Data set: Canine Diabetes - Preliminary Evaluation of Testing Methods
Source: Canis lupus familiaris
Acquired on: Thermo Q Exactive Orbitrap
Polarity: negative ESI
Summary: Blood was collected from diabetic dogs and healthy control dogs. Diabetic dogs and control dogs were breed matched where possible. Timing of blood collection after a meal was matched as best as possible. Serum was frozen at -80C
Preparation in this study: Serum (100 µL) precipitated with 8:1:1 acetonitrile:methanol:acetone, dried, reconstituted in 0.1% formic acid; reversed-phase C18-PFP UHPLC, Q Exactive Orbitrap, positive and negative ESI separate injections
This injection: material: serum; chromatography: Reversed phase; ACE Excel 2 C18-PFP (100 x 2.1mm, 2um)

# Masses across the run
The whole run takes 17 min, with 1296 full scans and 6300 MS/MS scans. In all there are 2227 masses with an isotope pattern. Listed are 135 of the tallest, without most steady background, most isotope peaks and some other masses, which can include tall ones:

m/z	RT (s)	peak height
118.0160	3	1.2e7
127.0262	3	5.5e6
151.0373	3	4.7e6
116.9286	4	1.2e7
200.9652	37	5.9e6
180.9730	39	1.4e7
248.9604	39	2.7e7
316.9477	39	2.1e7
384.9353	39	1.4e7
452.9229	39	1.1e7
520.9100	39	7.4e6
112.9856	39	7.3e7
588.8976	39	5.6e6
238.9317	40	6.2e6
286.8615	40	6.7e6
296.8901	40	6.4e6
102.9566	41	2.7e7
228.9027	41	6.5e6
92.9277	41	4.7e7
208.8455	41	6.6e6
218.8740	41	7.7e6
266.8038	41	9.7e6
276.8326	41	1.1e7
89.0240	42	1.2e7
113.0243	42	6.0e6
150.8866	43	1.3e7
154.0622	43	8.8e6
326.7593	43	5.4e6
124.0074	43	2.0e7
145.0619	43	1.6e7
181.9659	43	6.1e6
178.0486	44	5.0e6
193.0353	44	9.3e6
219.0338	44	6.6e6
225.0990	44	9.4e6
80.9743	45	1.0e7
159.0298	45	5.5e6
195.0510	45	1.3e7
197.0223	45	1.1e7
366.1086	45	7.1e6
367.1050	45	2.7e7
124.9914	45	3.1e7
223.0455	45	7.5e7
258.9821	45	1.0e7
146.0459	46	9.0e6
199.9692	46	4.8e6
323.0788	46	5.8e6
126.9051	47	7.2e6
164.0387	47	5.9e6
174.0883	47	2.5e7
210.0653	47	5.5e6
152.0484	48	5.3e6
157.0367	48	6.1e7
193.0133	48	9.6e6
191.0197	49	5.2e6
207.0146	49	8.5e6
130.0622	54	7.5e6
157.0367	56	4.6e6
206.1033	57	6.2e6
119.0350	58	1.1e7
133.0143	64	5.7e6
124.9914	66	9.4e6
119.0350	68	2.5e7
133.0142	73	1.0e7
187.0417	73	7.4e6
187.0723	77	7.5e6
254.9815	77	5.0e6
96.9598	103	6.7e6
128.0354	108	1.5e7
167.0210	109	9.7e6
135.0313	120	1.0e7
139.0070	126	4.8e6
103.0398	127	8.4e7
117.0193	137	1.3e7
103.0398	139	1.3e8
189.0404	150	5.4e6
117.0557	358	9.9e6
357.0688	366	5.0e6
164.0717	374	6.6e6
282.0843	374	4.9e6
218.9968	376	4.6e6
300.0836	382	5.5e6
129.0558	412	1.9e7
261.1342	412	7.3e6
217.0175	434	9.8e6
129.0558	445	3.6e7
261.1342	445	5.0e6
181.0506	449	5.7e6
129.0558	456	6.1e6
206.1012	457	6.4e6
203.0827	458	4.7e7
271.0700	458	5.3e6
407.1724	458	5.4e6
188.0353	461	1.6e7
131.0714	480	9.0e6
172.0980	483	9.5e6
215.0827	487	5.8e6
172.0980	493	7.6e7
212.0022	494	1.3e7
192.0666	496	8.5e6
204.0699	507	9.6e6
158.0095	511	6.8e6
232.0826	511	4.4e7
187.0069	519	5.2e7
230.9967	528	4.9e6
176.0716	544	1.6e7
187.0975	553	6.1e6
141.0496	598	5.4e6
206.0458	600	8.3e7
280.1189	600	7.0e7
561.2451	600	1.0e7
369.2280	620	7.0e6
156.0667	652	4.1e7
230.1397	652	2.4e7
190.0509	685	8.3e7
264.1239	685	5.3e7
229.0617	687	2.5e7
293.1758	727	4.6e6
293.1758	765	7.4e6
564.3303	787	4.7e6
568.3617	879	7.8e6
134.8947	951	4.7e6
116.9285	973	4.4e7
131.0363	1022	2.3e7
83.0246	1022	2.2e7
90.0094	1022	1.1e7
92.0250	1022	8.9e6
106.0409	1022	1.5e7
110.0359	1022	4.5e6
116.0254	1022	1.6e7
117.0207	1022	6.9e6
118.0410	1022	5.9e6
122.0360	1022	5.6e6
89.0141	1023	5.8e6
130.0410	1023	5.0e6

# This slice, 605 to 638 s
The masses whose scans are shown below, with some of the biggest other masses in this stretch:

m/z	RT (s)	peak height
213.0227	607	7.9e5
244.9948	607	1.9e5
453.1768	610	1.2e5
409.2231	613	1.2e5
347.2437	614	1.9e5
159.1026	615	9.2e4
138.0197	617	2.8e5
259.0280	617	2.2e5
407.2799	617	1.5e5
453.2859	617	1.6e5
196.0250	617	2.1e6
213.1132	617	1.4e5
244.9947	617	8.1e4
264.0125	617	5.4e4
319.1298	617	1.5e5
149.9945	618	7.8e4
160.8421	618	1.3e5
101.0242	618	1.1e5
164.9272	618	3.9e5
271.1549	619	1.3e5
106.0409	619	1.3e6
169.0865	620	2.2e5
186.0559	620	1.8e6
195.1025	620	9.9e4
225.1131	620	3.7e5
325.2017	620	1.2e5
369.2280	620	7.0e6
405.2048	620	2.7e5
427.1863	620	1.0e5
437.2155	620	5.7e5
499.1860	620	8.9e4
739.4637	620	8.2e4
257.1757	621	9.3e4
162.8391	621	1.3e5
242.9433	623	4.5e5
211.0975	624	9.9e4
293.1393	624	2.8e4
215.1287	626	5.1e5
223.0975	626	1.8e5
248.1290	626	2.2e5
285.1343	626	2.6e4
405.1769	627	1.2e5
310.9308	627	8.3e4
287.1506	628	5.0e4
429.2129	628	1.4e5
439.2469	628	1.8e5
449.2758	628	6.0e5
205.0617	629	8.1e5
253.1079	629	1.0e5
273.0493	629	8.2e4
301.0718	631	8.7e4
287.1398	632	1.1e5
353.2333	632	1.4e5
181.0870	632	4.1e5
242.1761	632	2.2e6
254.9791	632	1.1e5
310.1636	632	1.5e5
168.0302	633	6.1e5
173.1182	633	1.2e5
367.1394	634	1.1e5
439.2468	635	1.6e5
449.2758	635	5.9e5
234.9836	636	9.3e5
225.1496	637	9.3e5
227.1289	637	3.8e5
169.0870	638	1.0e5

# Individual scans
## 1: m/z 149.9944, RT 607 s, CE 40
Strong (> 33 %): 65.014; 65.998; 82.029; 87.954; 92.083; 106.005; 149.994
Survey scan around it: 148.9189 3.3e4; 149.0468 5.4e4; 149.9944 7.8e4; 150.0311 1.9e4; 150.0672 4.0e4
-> Best ion formula, uncertain: C5N3O3-.

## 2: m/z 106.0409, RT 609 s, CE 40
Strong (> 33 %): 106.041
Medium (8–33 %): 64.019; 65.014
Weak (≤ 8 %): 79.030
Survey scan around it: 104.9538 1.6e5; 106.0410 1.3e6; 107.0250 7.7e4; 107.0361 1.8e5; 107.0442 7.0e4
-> Likely formula C5H5N3 ([M-H]-, ion C5H4N3-). Estimated probability 0.98.
Chance of each structure for C5H5N3 [M-H]-:
  2-(1-aminoethylidene)propanedinitrile, CC(N)=C(C#N)C#N, p=0.06
  CC(CC#N)=NC#N (in silico), p=0.05
  something else, p=0.89
Peak assignments:
  64.019 = C4H2N- loss of CH2N2
  65.014 = C3HN2- loss of C2H3N
  106.041 = precursor

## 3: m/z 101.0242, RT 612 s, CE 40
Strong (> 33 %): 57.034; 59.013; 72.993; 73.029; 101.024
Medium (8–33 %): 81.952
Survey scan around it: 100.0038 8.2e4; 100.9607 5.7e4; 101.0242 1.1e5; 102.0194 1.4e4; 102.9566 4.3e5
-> Ion formula C4H5O3-; adduct and structure open. Estimated probability 0.99.
Peak assignments:
  57.034 = C3H5O- loss of CO2
  59.013 = C2H3O2- loss of C2H2O
  72.993 = C2HO3- loss of C2H4
  73.029 = C3H5O2- loss of CO
  101.024 = precursor

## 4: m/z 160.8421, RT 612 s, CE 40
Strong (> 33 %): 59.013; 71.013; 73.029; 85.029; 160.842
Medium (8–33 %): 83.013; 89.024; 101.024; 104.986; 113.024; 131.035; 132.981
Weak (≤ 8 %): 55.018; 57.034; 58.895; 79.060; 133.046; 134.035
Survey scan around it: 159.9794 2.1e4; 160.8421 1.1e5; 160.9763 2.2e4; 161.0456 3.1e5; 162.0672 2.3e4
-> Unassigned. The spectrum may be mixed.

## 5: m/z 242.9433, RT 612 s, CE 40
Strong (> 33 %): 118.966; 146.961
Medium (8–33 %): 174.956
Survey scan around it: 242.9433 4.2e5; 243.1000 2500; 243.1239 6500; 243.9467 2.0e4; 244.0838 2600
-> Reads as inorganic or metal-containing ion. Estimated probability 0.80.

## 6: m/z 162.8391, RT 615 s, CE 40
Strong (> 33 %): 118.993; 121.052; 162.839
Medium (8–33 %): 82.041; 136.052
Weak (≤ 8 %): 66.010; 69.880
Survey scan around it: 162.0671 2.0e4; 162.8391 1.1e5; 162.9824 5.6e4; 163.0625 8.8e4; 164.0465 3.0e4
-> No annotation. The spectrum may be mixed.

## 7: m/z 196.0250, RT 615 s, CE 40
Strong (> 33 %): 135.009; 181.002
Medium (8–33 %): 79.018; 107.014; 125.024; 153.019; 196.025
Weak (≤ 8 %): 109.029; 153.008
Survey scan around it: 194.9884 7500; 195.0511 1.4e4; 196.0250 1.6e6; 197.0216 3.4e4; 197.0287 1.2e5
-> Ion formula C8H6NO5-; adduct and structure open. Estimated probability 1.00.
Peak assignments:
  79.018 = C5H3O-
  109.029 = C6H5O2- loss of C2HNO3
  125.024 = C6H5O3- loss of C2HNO2
  153.019 = C7H5O4- loss of HNCO
  196.025 = precursor

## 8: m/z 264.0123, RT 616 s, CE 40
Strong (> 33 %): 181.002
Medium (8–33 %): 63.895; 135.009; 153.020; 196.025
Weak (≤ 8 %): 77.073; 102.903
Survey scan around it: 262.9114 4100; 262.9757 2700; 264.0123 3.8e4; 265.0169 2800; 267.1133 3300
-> Tentatively 5-Nitrovanillin, COc1cc(C=O)cc([N+](=O)[O-])c1O (C8H7NO5, [M-H+HCOONa]-). This ion alone may not settle the call. Estimated probability 0.66.
Peak assignments:
  153.020 = C7H5O4-
  196.025 = C8H6NO5- loss of CHNaO2

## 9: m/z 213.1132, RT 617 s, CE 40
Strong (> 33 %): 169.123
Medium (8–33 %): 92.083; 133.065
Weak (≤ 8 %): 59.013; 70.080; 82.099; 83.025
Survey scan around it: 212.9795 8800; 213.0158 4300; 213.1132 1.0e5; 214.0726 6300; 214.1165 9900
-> Likely formula C11H18O4 ([M-H]-, ion C11H17O4-). This scan alone may not settle the call. Estimated probability 0.84.
Peak assignments:
  59.013 = C2H3O2-
  133.065 = C9H9O-
  169.123 = C10H17O2- loss of CO2

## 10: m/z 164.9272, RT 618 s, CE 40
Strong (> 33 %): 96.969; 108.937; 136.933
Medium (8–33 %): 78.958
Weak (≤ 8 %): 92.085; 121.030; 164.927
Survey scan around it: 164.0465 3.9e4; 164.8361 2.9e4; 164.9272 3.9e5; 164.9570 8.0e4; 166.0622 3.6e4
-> Reads as inorganic or metal-containing ion. Estimated probability 0.80.

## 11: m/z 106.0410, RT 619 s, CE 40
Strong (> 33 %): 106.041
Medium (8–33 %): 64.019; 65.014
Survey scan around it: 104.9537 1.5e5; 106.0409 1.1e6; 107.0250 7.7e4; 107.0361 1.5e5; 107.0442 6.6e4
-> Likely formula C5H5N3 ([M-H]-, ion C5H4N3-). Estimated probability 0.98.
Chance of each structure for C5H5N3 [M-H]-:
  2-(1-aminoethylidene)propanedinitrile, CC(N)=C(C#N)C#N, p=0.06
  CC(CC#N)=NC#N (in silico), p=0.05
  something else, p=0.89
Peak assignments:
  64.019 = C4H2N- loss of CH2N2
  65.014 = C3HN2- loss of C2H3N
  106.041 = precursor

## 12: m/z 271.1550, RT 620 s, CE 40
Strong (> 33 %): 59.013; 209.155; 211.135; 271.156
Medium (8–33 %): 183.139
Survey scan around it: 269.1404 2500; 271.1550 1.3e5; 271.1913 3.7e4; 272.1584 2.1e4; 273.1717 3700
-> Ion formula C14H23O5-; adduct and structure open. Estimated probability 1.00.
Peak assignments:
  59.013 = C2H3O2-
  183.139 = C11H19O2- loss of C3H4O3
  209.155 = C13H21O2- loss of CH2O3
  211.135 = C12H19O3- loss of C2H4O2
  271.156 = precursor

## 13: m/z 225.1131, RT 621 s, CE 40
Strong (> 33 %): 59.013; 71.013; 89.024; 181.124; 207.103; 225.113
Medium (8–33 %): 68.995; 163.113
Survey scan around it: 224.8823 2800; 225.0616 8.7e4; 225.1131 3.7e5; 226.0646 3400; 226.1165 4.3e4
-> Ion formula C12H17O4-; adduct and structure open. Estimated probability 1.00.
Peak assignments:
  59.013 = C2H3O2-
  71.013 = C3H3O2-
  89.024 = C3H5O3-
  163.113 = C11H15O- loss of CH2O3
  181.124 = C11H17O2- loss of CO2
  207.103 = C12H15O3- loss of H2O
  225.113 = precursor

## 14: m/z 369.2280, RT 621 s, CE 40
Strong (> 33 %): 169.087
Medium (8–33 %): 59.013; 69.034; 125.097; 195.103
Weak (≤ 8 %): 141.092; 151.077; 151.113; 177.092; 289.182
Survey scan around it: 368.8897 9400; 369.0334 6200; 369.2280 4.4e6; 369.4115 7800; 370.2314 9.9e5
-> Level 2: TXB2 | C20H34O6 | [M-H]- | CCCCCC(O)C=CC1OC(O)CC(O)C1CC=CCCCC(=O)O Isomers are not excluded.
Peak assignments:
  59.013 = C2H3O2- acetate or sugar cross-ring ion
  69.034 = C4H5O-
  125.097 = C8H13O-
  141.092 = C8H13O2-
  151.077 = C9H11O2-
  151.113 = C10H15O-
  169.087 = C9H13O3-
  177.092 = C11H13O2-
  195.103 = C11H15O3-

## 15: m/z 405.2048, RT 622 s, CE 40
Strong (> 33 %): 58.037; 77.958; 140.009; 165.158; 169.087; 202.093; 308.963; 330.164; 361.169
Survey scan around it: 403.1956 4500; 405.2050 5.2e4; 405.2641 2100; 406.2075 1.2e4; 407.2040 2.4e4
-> Appears at about the same time as scan 14, and together they fit one molecule, C20H34O6, as [M-H]- there and [M+Cl]- here. Tentatively TXB2, CCCCCC(O)C=CC1OC(O)CC(O)C1CC=CCCCC(=O)O (C20H34O6, [M+Cl]-). Much of the strong signal is not assigned to this ion.

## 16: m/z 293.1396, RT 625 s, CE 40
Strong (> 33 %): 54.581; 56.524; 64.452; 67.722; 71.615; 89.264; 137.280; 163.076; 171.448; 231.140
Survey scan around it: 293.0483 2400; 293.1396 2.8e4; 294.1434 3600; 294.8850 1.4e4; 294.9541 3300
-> Likely formula C16H22O5 ([M-H]-, ion C16H21O5-). Much of the strong signal is not assigned to this ion.

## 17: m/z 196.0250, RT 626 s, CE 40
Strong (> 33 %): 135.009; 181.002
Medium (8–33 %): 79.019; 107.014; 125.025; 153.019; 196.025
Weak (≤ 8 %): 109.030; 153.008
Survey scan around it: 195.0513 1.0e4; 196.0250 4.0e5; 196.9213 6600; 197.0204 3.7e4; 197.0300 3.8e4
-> Elutes with scan 8, and together they fit one molecule, C8H7NO5, as [M-H+HCOONa]- there and [M-H]- here. That would make the ion C8H6NO5-.
Chance of each structure for C8H7NO5 [M-H]-:
  5-Nitrovanillin, COc1cc(C=O)cc([N+](=O)[O-])c1O, p=0.57
  something else, p=0.43
Peak assignments:
  79.019 = C5H3O-
  125.025 = C6H5O3- loss of C2HNO2
  153.019 = C7H5O4- loss of HNCO
  196.025 = precursor

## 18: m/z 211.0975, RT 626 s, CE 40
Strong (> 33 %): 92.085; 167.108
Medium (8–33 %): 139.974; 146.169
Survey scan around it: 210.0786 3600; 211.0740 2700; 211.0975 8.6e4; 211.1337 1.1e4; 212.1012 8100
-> Likely formula C11H16O4 ([M-H]-, ion C11H15O4-). Estimated probability 0.85.
Peak assignments:
  167.108 = C10H15O2- loss of CO2

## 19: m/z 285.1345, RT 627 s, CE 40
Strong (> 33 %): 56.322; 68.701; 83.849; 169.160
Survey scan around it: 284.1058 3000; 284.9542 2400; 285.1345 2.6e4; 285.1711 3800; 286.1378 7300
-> Best ion formula, uncertain: C14H21O6-. This scan alone may not settle the call. Much of the strong signal is not assigned to this ion.

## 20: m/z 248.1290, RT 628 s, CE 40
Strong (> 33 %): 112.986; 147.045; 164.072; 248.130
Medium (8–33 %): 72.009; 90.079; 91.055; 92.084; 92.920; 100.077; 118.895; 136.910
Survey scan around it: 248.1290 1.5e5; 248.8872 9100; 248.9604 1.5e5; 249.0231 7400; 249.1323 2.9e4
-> Best ion formula, uncertain: C14H18NO3-. This spectrum alone may not be enough to confirm it. Estimated probability 0.79.
Peak assignments:
  72.009 = C2H2NO2-
  91.055 = C7H7-
  100.077 = C5H10NO-
  147.045 = C9H7O2-
  164.072 = C9H10NO2- loss of C5H8O
  248.130 = precursor

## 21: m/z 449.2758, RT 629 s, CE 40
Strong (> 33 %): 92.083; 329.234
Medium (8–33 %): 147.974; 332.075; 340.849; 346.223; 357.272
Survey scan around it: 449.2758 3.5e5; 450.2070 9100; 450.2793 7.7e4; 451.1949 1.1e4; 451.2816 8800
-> Best ion formula, uncertain: C22H41O9-. Much of the strong signal is not assigned to this ion.

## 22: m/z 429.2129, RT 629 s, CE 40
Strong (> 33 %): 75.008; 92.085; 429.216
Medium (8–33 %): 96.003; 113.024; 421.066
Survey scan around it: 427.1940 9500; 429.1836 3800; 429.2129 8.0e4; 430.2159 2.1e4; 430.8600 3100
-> No confident match or formula.

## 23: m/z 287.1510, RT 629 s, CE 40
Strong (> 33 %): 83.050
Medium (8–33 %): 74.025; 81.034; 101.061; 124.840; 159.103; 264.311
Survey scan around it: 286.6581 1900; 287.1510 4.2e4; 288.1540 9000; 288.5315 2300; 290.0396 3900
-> [M-H]- of C14H24O6: Mono(2-ethyl-5-carboxypentyl) adipate, CCC(CCCC(=O)O)COC(=O)CCCCC(=O)O, or an isomer much like it. Estimated probability 0.98.
Peak assignments:
  81.034 = C5H5O-
  83.050 = C5H7O-
  101.061 = C5H9O2-
  159.103 = C8H15O3-

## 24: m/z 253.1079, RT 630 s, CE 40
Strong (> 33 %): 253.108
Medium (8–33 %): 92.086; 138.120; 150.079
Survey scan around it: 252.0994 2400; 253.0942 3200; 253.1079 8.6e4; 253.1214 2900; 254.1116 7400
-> Best ion formula, uncertain: C13H17O5-.

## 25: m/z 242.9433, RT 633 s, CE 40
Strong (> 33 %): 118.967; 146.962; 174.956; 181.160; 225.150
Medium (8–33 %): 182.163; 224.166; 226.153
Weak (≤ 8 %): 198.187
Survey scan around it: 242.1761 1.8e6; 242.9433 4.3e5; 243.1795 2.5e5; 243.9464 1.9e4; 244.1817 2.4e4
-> Reads as inorganic or metal-containing ion. This scan alone may not settle the call. Estimated probability 0.78. The spectrum may be mixed.

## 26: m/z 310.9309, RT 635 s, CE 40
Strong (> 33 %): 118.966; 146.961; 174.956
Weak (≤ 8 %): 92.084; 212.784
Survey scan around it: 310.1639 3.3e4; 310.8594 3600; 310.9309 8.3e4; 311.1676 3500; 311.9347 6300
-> Reads as inorganic or metal-containing ion. This scan alone may not settle the call. Estimated probability 0.78.

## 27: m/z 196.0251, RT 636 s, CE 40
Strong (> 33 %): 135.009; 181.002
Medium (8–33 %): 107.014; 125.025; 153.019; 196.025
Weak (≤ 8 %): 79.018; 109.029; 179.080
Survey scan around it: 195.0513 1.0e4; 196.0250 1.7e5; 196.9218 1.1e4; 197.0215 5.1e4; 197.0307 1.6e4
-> This mass peaks at the same time as that of scan 8, and the two masses fit one molecule, C8H7NO5, as [M-H+HCOONa]- there and [M-H]- here. That would make the ion C8H6NO5-.
Chance of each structure for C8H7NO5 [M-H]-:
  5-Nitrovanillin, COc1cc(C=O)cc([N+](=O)[O-])c1O, p=0.57
  something else, p=0.43
Peak assignments:
  79.018 = C5H3O-
  109.029 = C6H5O2- loss of C2HNO3
  125.025 = C6H5O3- loss of C2HNO2
  153.019 = C7H5O4- loss of HNCO
  196.025 = precursor

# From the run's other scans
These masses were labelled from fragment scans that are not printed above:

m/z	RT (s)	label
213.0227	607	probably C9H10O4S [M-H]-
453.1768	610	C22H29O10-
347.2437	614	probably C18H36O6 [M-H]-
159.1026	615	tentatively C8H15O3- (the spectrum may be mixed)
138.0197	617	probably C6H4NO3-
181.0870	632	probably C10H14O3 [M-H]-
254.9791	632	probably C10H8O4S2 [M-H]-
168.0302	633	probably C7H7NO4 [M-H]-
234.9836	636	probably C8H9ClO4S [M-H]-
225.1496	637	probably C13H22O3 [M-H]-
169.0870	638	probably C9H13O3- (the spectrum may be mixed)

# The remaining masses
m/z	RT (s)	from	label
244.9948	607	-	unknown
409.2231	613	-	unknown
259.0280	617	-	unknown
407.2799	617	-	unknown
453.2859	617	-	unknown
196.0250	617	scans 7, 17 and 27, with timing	probably [M-H]- of the molecule that gives 264.0125 (tentatively 5-Nitrovanillin)
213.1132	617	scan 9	probably C11H18O4 [M-H]-
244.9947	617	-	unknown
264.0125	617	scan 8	tentatively 5-Nitrovanillin, C8H7NO5 [M-H+HCOONa]-
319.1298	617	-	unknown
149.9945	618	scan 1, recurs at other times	tentatively C5N3O3- (perhaps background, or a peak's tail)
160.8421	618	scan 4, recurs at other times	unknown (perhaps background, or a peak's tail)
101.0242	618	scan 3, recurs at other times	C4H5O3- (perhaps background, or a peak's tail)
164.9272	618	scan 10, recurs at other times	probably an inorganic or metal-containing ion (perhaps background, or a peak's tail)
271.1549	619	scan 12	C14H23O5-
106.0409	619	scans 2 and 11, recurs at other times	probably C5H5N3 [M-H]- (perhaps background, or a peak's tail)
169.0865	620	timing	probably an in-source fragment of the molecule that gives 369.2280 (putatively TXB2)
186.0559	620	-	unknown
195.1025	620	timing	probably an in-source fragment of the molecule that gives 369.2280 (putatively TXB2)
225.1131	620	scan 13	C12H17O4-
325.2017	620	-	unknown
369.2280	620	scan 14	putatively TXB2, C20H34O6 [M-H]-
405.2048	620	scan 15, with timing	probably [M+Cl]- of the molecule that gives 369.2280 (putatively TXB2)
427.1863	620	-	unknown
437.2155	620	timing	probably [M-H+HCOONa]- of the molecule that gives 369.2280 (putatively TXB2)
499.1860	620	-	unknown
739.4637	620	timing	probably [2M-H]- of the molecule that gives 369.2280 (putatively TXB2)
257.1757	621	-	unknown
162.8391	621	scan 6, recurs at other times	unknown (perhaps background, or a peak's tail)
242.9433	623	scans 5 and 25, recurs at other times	probably an inorganic or metal-containing ion (perhaps background, or a peak's tail)
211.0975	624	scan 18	probably C11H16O4 [M-H]-
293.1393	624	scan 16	probably C16H22O5 [M-H]- (the spectrum may be mixed)
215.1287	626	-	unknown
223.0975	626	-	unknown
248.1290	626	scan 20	tentatively C14H18NO3-
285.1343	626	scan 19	tentatively C14H21O6- (the spectrum may be mixed)
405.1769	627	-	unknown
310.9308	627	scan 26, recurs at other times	probably an inorganic or metal-containing ion (perhaps background, or a peak's tail)
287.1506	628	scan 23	Mono(2-ethyl-5-carboxypentyl) adipate or an isomer, C14H24O6 [M-H]-, usually a lab contaminant
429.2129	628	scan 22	unknown
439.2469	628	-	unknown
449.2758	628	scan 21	tentatively C22H41O9- (the spectrum may be mixed)
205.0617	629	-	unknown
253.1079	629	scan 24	tentatively C13H17O5-
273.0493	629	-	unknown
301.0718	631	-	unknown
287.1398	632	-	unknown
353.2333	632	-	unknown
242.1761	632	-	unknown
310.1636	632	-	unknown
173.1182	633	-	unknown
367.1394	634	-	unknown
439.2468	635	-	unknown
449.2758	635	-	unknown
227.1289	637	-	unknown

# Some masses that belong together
- At 617 s, 2 masses probably come from one molecule, tentatively 5-Nitrovanillin (C8H7NO5): 264.0125 [M-H+HCOONa]- and 196.0250 [M-H]-.
- At 620 s, 6 masses probably come from one molecule, putatively TXB2 (C20H34O6): 369.2280 [M-H]-, 405.2048 [M+Cl]-, 437.2155 [M-H+HCOONa]-, 739.4637 [2M-H]-, 169.0865 fragment and 195.1025 fragment.